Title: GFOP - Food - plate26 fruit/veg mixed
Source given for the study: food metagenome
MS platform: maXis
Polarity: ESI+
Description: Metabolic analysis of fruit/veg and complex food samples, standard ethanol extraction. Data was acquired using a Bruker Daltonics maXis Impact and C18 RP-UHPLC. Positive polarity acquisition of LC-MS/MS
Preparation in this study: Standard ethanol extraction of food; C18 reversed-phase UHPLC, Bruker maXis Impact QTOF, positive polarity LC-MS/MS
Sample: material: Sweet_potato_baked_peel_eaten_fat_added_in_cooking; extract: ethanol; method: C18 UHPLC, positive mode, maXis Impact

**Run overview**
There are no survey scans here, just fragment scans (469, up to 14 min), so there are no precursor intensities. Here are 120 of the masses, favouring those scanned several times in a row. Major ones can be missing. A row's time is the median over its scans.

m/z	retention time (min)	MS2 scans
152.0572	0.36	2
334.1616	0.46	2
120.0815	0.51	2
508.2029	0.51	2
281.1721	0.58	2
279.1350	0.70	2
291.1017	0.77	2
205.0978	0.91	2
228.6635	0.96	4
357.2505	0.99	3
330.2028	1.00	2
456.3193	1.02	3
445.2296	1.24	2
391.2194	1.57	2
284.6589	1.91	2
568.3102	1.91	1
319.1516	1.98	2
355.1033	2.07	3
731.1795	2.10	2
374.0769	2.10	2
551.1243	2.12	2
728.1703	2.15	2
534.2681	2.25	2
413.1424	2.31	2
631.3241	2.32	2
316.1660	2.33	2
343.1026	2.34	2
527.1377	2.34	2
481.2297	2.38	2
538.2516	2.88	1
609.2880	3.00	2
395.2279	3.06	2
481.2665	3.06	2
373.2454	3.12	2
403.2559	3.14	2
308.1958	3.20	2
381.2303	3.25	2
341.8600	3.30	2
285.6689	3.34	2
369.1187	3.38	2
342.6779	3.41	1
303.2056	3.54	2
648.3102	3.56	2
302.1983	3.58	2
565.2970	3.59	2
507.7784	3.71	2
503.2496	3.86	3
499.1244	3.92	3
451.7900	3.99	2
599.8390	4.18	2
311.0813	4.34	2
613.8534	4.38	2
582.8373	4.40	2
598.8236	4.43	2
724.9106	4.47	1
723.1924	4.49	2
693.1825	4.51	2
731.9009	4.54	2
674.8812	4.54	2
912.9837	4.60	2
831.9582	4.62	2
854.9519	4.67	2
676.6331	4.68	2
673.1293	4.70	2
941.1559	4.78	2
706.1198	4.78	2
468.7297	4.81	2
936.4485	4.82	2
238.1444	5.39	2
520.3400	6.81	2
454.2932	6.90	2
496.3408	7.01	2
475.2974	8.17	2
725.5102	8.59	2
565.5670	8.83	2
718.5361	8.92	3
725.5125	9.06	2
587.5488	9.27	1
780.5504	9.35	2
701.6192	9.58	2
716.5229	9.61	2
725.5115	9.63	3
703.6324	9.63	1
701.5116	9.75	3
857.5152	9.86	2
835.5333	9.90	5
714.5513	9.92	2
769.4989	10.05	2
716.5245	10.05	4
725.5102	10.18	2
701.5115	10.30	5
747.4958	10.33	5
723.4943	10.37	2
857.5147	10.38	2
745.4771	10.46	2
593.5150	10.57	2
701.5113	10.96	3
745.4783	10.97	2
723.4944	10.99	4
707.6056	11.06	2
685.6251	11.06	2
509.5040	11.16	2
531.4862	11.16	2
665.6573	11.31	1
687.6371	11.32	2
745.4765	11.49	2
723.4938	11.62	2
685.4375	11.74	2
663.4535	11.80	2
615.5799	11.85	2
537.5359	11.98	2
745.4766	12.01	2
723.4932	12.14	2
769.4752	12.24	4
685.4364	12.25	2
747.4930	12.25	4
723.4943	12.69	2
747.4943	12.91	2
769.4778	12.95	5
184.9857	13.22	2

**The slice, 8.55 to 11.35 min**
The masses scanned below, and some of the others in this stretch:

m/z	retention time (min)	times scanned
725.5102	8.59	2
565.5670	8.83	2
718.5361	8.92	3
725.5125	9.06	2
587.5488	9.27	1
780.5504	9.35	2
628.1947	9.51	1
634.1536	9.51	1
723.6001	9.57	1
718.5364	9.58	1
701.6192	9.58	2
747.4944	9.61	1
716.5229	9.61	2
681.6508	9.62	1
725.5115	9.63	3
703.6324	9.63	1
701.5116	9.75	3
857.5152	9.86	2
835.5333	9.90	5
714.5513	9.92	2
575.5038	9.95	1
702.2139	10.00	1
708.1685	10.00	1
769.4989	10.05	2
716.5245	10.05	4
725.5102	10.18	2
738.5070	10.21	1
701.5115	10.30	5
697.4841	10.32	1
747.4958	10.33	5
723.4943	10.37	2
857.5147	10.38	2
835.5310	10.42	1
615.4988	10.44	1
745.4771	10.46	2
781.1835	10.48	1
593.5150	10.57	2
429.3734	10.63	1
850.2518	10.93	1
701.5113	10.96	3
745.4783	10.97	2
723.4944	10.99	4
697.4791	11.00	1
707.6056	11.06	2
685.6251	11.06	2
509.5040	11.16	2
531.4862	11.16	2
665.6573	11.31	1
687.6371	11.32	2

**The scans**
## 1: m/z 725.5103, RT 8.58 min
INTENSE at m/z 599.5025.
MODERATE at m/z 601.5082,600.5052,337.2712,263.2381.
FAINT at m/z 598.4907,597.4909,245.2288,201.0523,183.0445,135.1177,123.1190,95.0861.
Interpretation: The ion is C41H74O8P+.

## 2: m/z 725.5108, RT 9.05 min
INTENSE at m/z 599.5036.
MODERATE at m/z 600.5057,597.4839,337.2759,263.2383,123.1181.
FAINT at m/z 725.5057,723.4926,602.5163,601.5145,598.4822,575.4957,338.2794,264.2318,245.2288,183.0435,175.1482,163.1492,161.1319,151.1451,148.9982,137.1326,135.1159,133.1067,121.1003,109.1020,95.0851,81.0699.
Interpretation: C41H74O8P+; most likely C41H73O8P as [M+H]+. No structure assigned. (p = 0.98).
Peaks: m/z 599.5036 C39H67O4+; m/z 337.2759 C21H37O3+; m/z 263.2383 C18H31O+; m/z 183.0435 C5H12O5P+; m/z 123.1181 C9H15+; m/z 109.1020 C8H13+; m/z 95.0851 C7H11+

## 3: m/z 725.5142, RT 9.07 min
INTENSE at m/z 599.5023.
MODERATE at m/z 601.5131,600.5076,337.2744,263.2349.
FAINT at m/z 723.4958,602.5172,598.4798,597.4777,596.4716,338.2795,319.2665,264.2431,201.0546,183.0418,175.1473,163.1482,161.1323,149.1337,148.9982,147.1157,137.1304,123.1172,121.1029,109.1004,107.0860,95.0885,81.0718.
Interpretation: The ion is C41H74O8P+.

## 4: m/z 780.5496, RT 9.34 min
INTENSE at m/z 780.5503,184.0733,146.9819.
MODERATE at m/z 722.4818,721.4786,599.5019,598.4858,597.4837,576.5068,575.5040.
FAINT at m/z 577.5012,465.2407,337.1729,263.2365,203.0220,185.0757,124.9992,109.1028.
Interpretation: Tentative composition C42H80NNaO8P+. (p = 0.62). Class: Glycerophospholipids.
Peaks: m/z 780.5503 precursor; m/z 721.4786 C39H71NaO8P+ (loss of C3H9N); m/z 599.5019 C37H68NaO4+; m/z 465.2407 C23H39NaO6P+; m/z 146.9819 C2H5NaO4P+

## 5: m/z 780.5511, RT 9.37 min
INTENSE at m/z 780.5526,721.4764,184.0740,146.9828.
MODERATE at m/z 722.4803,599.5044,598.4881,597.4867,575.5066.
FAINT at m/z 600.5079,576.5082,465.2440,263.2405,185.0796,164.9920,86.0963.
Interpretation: Tentative composition C42H80NNaO8P+. (p = 0.62). Class: Glycerophospholipids.
Peaks: m/z 780.5526 precursor; m/z 722.4803 C38H70NNaO8P+ (loss of C4H10); m/z 146.9828 C2H5NaO4P+; m/z 86.0963 C5H12N+

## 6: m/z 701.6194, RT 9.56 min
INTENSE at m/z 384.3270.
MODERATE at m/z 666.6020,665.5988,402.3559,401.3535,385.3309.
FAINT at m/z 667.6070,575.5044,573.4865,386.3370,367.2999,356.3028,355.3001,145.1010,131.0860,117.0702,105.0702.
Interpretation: Tentative composition C44H81N2O4+. (p = 0.67). Class: Fatty Acyls.
Peaks: m/z 665.5988 C44H77N2O2+ (loss of 2 H2O); m/z 401.3535 C26H45N2O+; m/z 384.3270 C26H42NO+; m/z 355.3001 C25H39O+; m/z 131.0860 C10H11+; m/z 105.0702 C8H9+
Possible structures for C44H80N2O4 [M+H]+ (probability): 0.28 CCCCCCC(O)CCCCCCCCCCC(=O)NCc1cccc(CNC(=O)CCCCCCCCCCC(O)CCCCCC)c1; 0.17 CCCCCCC(O)CCCCCCCCCCC(=O)NCc1ccc(CNC(=O)CCCCCCCCCCC(O)CCCCCC)cc1; 0.03 CCCCCCCC(O)CCCCCCCCCC(=O)NCc1cccc(CNC(=O)CCCCCCCCCC(O)CCCCCCC)c1; 0.52 not listed

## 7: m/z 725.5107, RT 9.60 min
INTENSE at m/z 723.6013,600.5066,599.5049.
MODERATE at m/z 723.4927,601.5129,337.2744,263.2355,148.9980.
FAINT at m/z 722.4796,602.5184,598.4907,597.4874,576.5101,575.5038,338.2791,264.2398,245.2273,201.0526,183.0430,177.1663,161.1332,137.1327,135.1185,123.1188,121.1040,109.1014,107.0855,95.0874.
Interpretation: C41H74O8P+; most likely C41H73O8P as [M+H]+. No structure assigned. (p = 0.96).
Peaks: m/z 599.5049 C39H67O4+; m/z 575.5038 C37H67O4+; m/z 337.2744 C21H37O3+

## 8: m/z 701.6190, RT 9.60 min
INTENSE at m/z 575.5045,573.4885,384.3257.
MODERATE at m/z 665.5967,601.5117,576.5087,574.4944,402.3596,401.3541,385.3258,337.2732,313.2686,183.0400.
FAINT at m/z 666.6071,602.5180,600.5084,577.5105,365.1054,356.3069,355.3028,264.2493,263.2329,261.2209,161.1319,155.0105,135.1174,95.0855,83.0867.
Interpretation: Tentative composition C44H81N2O4+. (p = 0.52).
Peaks: m/z 601.5117 C38H67NO4+•; m/z 575.5045 C37H67O4+; m/z 573.4885 C37H65O4+; m/z 401.3541 C26H45N2O+; m/z 355.3028 C25H39O+; m/z 263.2329 C13H31N2O3+; m/z 183.0400 C7H7N2O4+; m/z 135.1174 C10H15+; m/z 95.0855 C7H11+; m/z 83.0867 C6H11+
Possible structures for C44H80N2O4 [M+H]+ (probability): 0.14 CCCCCCC(O)CCCCCCCCCCC(=O)NCc1cccc(CNC(=O)CCCCCCCCCCC(O)CCCCCC)c1; 0.08 CCCCCCC(O)CCCCCCCCCCC(=O)NCc1ccc(CNC(=O)CCCCCCCCCCC(O)CCCCCC)cc1; 0.78 not listed

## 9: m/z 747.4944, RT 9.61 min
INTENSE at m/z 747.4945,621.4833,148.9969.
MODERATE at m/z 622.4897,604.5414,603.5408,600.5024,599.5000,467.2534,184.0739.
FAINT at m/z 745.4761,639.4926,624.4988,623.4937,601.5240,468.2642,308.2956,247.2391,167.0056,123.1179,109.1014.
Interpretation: Elutes with scan 7, and the two masses fit one molecule, C41H73O8P, as [M+H]+ there and [M+Na]+ here. The ion is then C41H73NaO8P+.

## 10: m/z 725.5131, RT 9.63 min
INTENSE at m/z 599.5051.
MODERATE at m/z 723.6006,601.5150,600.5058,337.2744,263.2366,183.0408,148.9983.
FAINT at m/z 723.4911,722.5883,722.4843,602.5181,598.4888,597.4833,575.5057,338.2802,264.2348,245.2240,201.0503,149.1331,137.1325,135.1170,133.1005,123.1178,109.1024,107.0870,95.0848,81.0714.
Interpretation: C41H74O8P+; most likely C41H73O8P as [M+H]+. No structure assigned. (p = 0.97).
Peaks: m/z 599.5051 C39H67O4+; m/z 337.2744 C21H37O3+; m/z 123.1178 C9H15+; m/z 107.0870 C8H11+

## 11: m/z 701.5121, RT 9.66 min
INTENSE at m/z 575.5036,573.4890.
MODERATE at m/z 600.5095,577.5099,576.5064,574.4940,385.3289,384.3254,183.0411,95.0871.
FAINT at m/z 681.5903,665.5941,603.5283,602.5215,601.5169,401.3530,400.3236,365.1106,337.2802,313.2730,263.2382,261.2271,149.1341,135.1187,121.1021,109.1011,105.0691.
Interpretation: Tentatively 1-palmitoyl-2-linoleoyl-glycero-3-phosphoethanol, CCCCCC=CCC=CCCCCCCCC(=O)OC(COC(=O)CCCCCCCCCCCCCCC)COP(=O)(O)OCC or a related isomer (C39H73O8P, [M+H]+). (p = 0.60). Class: Glycerophospholipids. A better scan would help confirm this.
Peaks: m/z 575.5036 C37H67O4+; m/z 573.4890 C37H65O4+; m/z 263.2382 C18H31O+; m/z 149.1341 C11H17+; m/z 121.1021 C9H13+; m/z 109.1011 C8H13+

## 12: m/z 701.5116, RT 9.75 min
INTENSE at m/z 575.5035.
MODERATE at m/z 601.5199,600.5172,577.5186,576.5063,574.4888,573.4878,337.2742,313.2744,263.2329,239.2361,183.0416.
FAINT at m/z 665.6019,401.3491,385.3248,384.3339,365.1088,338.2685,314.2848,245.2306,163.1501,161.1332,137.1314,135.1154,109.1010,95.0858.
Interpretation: Tentatively 1-palmitoyl-2-linoleoyl-glycero-3-phosphoethanol, CCCCCC=CCC=CCCCCCCCC(=O)OC(COC(=O)CCCCCCCCCCCCCCC)COP(=O)(O)OCC or a related isomer (C39H73O8P, [M+H]+). (p = 0.54). Class: Glycerophospholipids.
Peaks: m/z 601.5199 C39H69O4+; m/z 600.5172 C39H68O4+•; m/z 575.5035 C37H67O4+; m/z 573.4878 C37H65O4+; m/z 337.2742 C21H37O3+; m/z 313.2744 C19H37O3+; m/z 183.0416 C5H12O5P+; m/z 161.1332 C12H17+; m/z 109.1010 C8H13+; m/z 95.0858 C7H11+

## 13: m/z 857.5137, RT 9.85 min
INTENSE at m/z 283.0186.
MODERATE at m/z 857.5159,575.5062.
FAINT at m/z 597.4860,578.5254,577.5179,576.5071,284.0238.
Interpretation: The ion is C43H79NaO13P+.

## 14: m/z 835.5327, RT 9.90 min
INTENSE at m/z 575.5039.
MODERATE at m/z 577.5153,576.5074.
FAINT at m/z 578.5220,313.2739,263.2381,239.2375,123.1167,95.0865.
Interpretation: A weak lead: PI 34:2, C43H79O13P, [M+H]+. (p = 0.64).
Peaks: m/z 575.5039 C37H67O4+; m/z 313.2739 C19H37O3+; m/z 263.2381 C18H31O+; m/z 239.2375 C16H31O+

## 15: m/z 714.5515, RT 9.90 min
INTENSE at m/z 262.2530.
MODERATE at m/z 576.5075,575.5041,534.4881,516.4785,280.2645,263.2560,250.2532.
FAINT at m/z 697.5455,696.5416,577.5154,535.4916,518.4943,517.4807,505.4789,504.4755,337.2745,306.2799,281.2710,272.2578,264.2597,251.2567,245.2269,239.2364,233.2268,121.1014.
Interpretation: A weak lead: HexCer 34:2;O3, C40H75NO9, [M+H]+. (p = 0.54).
Peaks: m/z 696.5416 C40H74NO8+ (loss of H2O); m/z 575.5041 C37H67O4+; m/z 534.4881 C34H64NO3+; m/z 518.4943 C34H64NO2+; m/z 516.4785 C34H62NO2+; m/z 280.2645 C18H34NO+; m/z 262.2530 C18H32N+; m/z 250.2532 C17H32N+; m/z 233.2268 C17H29+

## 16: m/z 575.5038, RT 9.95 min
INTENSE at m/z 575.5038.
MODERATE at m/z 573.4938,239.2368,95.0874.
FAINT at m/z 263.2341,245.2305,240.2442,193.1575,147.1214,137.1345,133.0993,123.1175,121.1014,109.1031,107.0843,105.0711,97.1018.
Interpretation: Small ions: 123.1175 C9H15+, 121.1014 C9H13+, 105.0711 C8H9+, 97.1018 C7H13+.

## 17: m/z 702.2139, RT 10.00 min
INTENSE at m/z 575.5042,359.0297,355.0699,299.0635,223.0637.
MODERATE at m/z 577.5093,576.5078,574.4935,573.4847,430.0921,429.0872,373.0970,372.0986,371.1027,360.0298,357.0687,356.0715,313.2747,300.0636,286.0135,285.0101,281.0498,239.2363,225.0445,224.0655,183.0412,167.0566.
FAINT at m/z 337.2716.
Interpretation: Unassigned.

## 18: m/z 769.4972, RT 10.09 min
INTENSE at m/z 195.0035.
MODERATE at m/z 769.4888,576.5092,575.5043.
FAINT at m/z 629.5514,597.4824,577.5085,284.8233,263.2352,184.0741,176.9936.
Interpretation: Tentative composition C40H75NaO10P+.
Peaks: m/z 263.2352 C16H32NaO+; m/z 195.0035 C3H9NaO6P+; m/z 176.9936 C3H7NaO5P+

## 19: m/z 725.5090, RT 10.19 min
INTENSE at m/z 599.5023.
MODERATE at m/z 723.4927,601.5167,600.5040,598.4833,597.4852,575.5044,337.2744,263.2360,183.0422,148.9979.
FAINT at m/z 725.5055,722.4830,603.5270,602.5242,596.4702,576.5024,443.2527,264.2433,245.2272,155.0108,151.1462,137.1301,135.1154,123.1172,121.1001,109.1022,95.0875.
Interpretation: Tentative composition C41H74O8P+.

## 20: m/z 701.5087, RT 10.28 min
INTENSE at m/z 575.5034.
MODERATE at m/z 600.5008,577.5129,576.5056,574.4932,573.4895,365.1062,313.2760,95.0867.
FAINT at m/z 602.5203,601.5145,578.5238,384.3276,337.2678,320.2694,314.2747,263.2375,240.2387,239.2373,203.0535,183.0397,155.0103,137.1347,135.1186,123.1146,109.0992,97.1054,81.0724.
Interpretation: Tentatively 1-palmitoyl-2-linoleoyl-glycero-3-phosphoethanol, CCCCCC=CCC=CCCCCCCCC(=O)OC(COC(=O)CCCCCCCCCCCCCCC)COP(=O)(O)OCC or a related isomer (C39H73O8P, [M+H]+). (p = 0.54). Class: Glycerophospholipids.
Peaks: m/z 575.5034 C37H67O4+; m/z 573.4895 C37H65O4+; m/z 313.2760 C19H37O3+; m/z 263.2375 C18H31O+; m/z 239.2373 C16H31O+; m/z 95.0867 C7H11+

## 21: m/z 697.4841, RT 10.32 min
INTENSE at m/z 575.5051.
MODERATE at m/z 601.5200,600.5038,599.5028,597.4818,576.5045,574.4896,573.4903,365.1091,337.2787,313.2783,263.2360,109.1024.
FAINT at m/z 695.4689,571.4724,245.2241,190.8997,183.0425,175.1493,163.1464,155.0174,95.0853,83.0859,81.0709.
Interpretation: C39H70O8P+; most likely C39H69O8P as [M+H]+. No structure assigned. (p = 0.82). Class: Glycerophospholipids.
Peaks: m/z 601.5200 C39H69O4+ (loss of HO4P); m/z 575.5051 C37H67O4+; m/z 573.4903 C37H65O4+; m/z 571.4724 C37H63O4+; m/z 183.0425 C5H12O5P+; m/z 175.1493 C13H19+; m/z 109.1024 C8H13+; m/z 95.0853 C7H11+; m/z 83.0859 C6H11+; m/z 81.0709 C6H9+

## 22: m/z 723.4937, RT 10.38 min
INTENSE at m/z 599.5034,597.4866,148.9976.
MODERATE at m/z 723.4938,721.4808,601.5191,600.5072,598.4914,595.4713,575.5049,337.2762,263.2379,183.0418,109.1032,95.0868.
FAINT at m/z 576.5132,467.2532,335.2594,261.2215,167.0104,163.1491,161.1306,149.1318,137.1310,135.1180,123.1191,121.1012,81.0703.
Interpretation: Appears at about the same time as scan 20, and together they fit one molecule, C39H73O8P, as [M+H]+ there and [M+Na]+ here. Without that clue: Tentative composition C41H72O8P+. Another ion of the same compound would help confirm this. (p = 0.74).
Peaks: m/z 723.4938 precursor; m/z 601.5191 C39H69O4+; m/z 599.5034 C39H67O4+; m/z 575.5049 C37H67O4+; m/z 337.2762 C21H37O3+; m/z 335.2594 C21H35O3+; m/z 263.2379 C18H31O+; m/z 261.2215 C18H29O+; m/z 183.0418 C5H12O5P+; m/z 167.0104 C4H8O5P+; m/z 163.1491 C12H19+; m/z 135.1180 C10H15+; m/z 121.1012 C9H13+; m/z 95.0868 C7H11+; m/z 81.0703 C6H9+

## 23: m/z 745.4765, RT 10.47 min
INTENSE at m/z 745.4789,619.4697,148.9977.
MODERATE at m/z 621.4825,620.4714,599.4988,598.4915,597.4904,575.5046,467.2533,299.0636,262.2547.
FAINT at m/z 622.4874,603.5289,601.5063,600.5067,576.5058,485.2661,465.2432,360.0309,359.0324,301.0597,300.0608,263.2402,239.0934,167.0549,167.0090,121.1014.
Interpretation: C41H71NaO8P+; most likely C41H71O8P as [M+Na]+. No structure assigned. (p = 0.90). Class: Glycerophospholipids.
Peaks: m/z 745.4789 precursor; m/z 467.2533 C23H41NaO6P+; m/z 465.2432 C25H38O6P+; m/z 239.0934 C12H15O5+; m/z 167.0090 C2H9NaO5P+; m/z 148.9977 C2H7NaO4P+; m/z 121.1014 C9H13+

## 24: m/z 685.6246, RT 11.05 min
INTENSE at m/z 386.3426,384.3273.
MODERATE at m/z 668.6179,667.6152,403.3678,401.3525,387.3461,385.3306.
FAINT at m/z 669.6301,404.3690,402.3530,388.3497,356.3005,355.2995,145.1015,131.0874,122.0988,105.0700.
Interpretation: Tentative composition C44H81N2O3+. (p = 0.59).
Peaks: m/z 667.6152 C44H79N2O2+ (loss of H2O); m/z 401.3525 C26H45N2O+; m/z 386.3426 C26H44NO+; m/z 384.3273 C26H42NO+; m/z 355.2995 C25H39O+; m/z 105.0700 C8H9+
Possible structures for C44H80N2O3 [M+H]+ (probability): 0.26 CCCCCCCCCCCCCCCCCC(=O)NCc1cccc(CNC(=O)CCCCCCCCCCC(O)CCCCCC)c1; 0.74 not listed

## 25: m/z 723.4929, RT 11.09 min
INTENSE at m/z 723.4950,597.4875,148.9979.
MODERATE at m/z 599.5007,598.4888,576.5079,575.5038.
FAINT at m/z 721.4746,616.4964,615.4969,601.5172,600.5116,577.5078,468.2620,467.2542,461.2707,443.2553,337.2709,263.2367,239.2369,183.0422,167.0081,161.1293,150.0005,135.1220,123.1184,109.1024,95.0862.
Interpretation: Tentatively CCCCCC=CCC=CCCCCCCCC(=O)OCC(COP(=O)(O)OCC)OC(=O)CCCCCCCCCCCCCCC or a related isomer (C39H73O8P, [M+Na]+). (p = 0.53). Class: Glycerophospholipids.
Peaks: m/z 723.4950 precursor; m/z 601.5172 C37H70NaO4+; m/z 599.5007 C37H68NaO4+; m/z 467.2542 C23H41NaO6P+; m/z 461.2707 C23H42O7P+; m/z 263.2367 C16H32NaO+; m/z 167.0081 C2H9NaO5P+; m/z 148.9979 C2H7NaO4P+; m/z 95.0862 C7H11+

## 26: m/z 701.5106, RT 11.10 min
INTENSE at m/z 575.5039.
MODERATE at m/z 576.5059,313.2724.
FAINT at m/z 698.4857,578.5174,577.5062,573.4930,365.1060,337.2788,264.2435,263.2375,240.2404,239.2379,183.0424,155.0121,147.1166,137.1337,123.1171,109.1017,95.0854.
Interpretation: Comes out with scan 25, and together they fit one molecule, C39H73O8P, as [M+Na]+ there and [M+H]+ here. Going by this scan only: Tentatively 1-palmitoyl-2-linoleoyl-glycero-3-phosphoethanol, CCCCCC=CCC=CCCCCCCCC(=O)OC(COC(=O)CCCCCCCCCCCCCCC)COP(=O)(O)OCC or a related isomer (C39H73O8P, [M+H]+). (p = 0.56). Class: Glycerophospholipids.
Peaks: m/z 575.5039 C37H67O4+; m/z 263.2375 C18H31O+; m/z 239.2379 C16H31O+; m/z 183.0424 C5H12O5P+; m/z 123.1171 C9H15+

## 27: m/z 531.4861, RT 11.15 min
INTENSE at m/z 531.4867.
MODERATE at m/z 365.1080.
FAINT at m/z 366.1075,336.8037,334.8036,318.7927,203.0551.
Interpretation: The ion is C32H64N2NaO2+. Another ion of the same compound would help confirm this.

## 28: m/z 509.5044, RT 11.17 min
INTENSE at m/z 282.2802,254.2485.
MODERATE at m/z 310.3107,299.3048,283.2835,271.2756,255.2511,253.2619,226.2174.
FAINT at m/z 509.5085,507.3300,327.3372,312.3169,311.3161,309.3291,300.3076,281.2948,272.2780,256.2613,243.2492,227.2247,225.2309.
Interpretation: Tentatively N-[2-(tetradecanoylamino)ethyl]hexadecanamide, CCCCCCCCCCCCCCCC(=O)NCCNC(=O)CCCCCCCCCCCCC or a related isomer (C32H64N2O2, [M+H]+). (p = 0.50). Class: Fatty Acyls.
Peaks: m/z 509.5085 precursor; m/z 310.3107 C20H40NO+; m/z 282.2802 C18H36NO+; m/z 271.2756 C16H35N2O+; m/z 254.2485 C16H32NO+; m/z 226.2174 C14H28NO+

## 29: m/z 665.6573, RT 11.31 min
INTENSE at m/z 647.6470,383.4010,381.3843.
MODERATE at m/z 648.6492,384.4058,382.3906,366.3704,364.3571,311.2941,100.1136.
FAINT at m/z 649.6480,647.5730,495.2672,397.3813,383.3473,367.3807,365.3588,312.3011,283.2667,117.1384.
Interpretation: Precursor loses H2O to 647.6470. Ranked ion formulas (unconfirmed): C42H85N2O3+, score 0.93. Top candidate: [M+H]+ of C42H84N2O3. Assuming C42H85N2O3+: fragments: 647.6470 C42H83N2O2+, 383.4010 C24H51N2O+, 381.3843 C24H49N2O+.

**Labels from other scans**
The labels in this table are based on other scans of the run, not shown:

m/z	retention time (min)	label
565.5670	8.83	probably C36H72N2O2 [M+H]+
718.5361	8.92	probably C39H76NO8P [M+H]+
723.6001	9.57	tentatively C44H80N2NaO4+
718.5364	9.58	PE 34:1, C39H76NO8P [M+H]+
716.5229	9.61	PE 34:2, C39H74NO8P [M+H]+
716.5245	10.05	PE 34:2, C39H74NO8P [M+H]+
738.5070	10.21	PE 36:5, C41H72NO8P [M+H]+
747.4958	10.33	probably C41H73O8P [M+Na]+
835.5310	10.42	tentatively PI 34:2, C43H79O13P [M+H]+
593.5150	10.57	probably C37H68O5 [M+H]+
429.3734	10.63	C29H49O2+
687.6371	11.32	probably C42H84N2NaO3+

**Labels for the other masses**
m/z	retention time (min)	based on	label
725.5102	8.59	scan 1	probably C41H74O8P+
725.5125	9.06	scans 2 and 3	probably C41H73O8P [M+H]+
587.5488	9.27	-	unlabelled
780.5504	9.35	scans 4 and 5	tentatively C42H80NNaO8P+
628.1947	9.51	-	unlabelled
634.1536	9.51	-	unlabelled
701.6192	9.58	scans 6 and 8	tentatively C44H81N2O4+
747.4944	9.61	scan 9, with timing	probably [M+Na]+ of the molecule that gives 725.5115 (C41H73O8P)
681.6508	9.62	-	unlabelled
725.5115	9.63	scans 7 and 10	probably C41H73O8P [M+H]+
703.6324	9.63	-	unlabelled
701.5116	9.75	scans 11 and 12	tentatively 1-palmitoyl-2-linoleoyl-glycero-3-phosphoethanol or an isomer, C39H73O8P [M+H]+
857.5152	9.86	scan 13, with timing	probably [M+Na]+ of the molecule that gives 835.5333 (tentatively PI 34:2)
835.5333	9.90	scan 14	tentatively PI 34:2, C43H79O13P [M+H]+
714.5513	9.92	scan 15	tentatively HexCer 34:2;O3, C40H75NO9 [M+H]+
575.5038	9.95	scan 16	unlabelled
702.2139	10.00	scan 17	unlabelled
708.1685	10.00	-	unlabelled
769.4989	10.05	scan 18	tentatively C40H75NaO10P+
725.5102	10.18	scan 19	tentatively C41H74O8P+
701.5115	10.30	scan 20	tentatively 1-palmitoyl-2-linoleoyl-glycero-3-phosphoethanol or an isomer, C39H73O8P [M+H]+
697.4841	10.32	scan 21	probably C39H69O8P [M+H]+
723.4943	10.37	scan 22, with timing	tentatively C41H72O8P+, though it may just be [M+Na]+ of the molecule that gives 701.5115 (C39H73O8P)
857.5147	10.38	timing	probably [M+Na]+ of the molecule that gives 835.5310 (tentatively PI 34:2)
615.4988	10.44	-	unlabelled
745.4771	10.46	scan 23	probably C41H71O8P [M+Na]+
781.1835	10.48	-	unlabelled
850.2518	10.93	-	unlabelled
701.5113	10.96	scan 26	tentatively 1-palmitoyl-2-linoleoyl-glycero-3-phosphoethanol or an isomer, C39H73O8P [M+H]+
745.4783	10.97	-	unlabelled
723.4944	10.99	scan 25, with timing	tentatively CCCCCC=CCC=CCCCCCCCC(=O)OCC(COP(=O)(O)OCC)OC(=O)CCCCCCCCCCCCCCC or an isomer, C39H73O8P [M+Na]+, though it may just be [M+Na]+ of the molecule that gives 701.5113 (C39H73O8P)
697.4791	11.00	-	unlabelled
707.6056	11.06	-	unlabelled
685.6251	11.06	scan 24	tentatively C44H81N2O3+
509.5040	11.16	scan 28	tentatively N-[2-(tetradecanoylamino)ethyl]hexadecanamide or an isomer, C32H64N2O2 [M+H]+, usually a lab contaminant
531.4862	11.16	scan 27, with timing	probably [M+Na]+ of the molecule that gives 509.5040 (C32H64N2O2), usually a lab contaminant
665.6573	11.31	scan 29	unlabelled

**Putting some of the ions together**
- At 9.63 min, 2 masses probably come from one molecule, C41H73O8P: 725.5115 [M+H]+ and 747.4944 [M+Na]+.
- At 9.90 min, 2 masses probably come from one molecule, tentatively PI 34:2 (C43H79O13P): 835.5333 [M+H]+ and 857.5152 [M+Na]+.
- At 10.42 min, 2 masses probably come from one molecule, tentatively PI 34:2 (C43H79O13P): 835.5310 [M+H]+ and 857.5147 [M+Na]+.
- At 11.16 min, 2 masses probably come from one molecule, tentatively N-[2-(tetradecanoylamino)ethyl]hexadecanamide or an isomer (C32H64N2O2), usually a lab contaminant: 509.5040 [M+H]+ and 531.4862 [M+Na]+.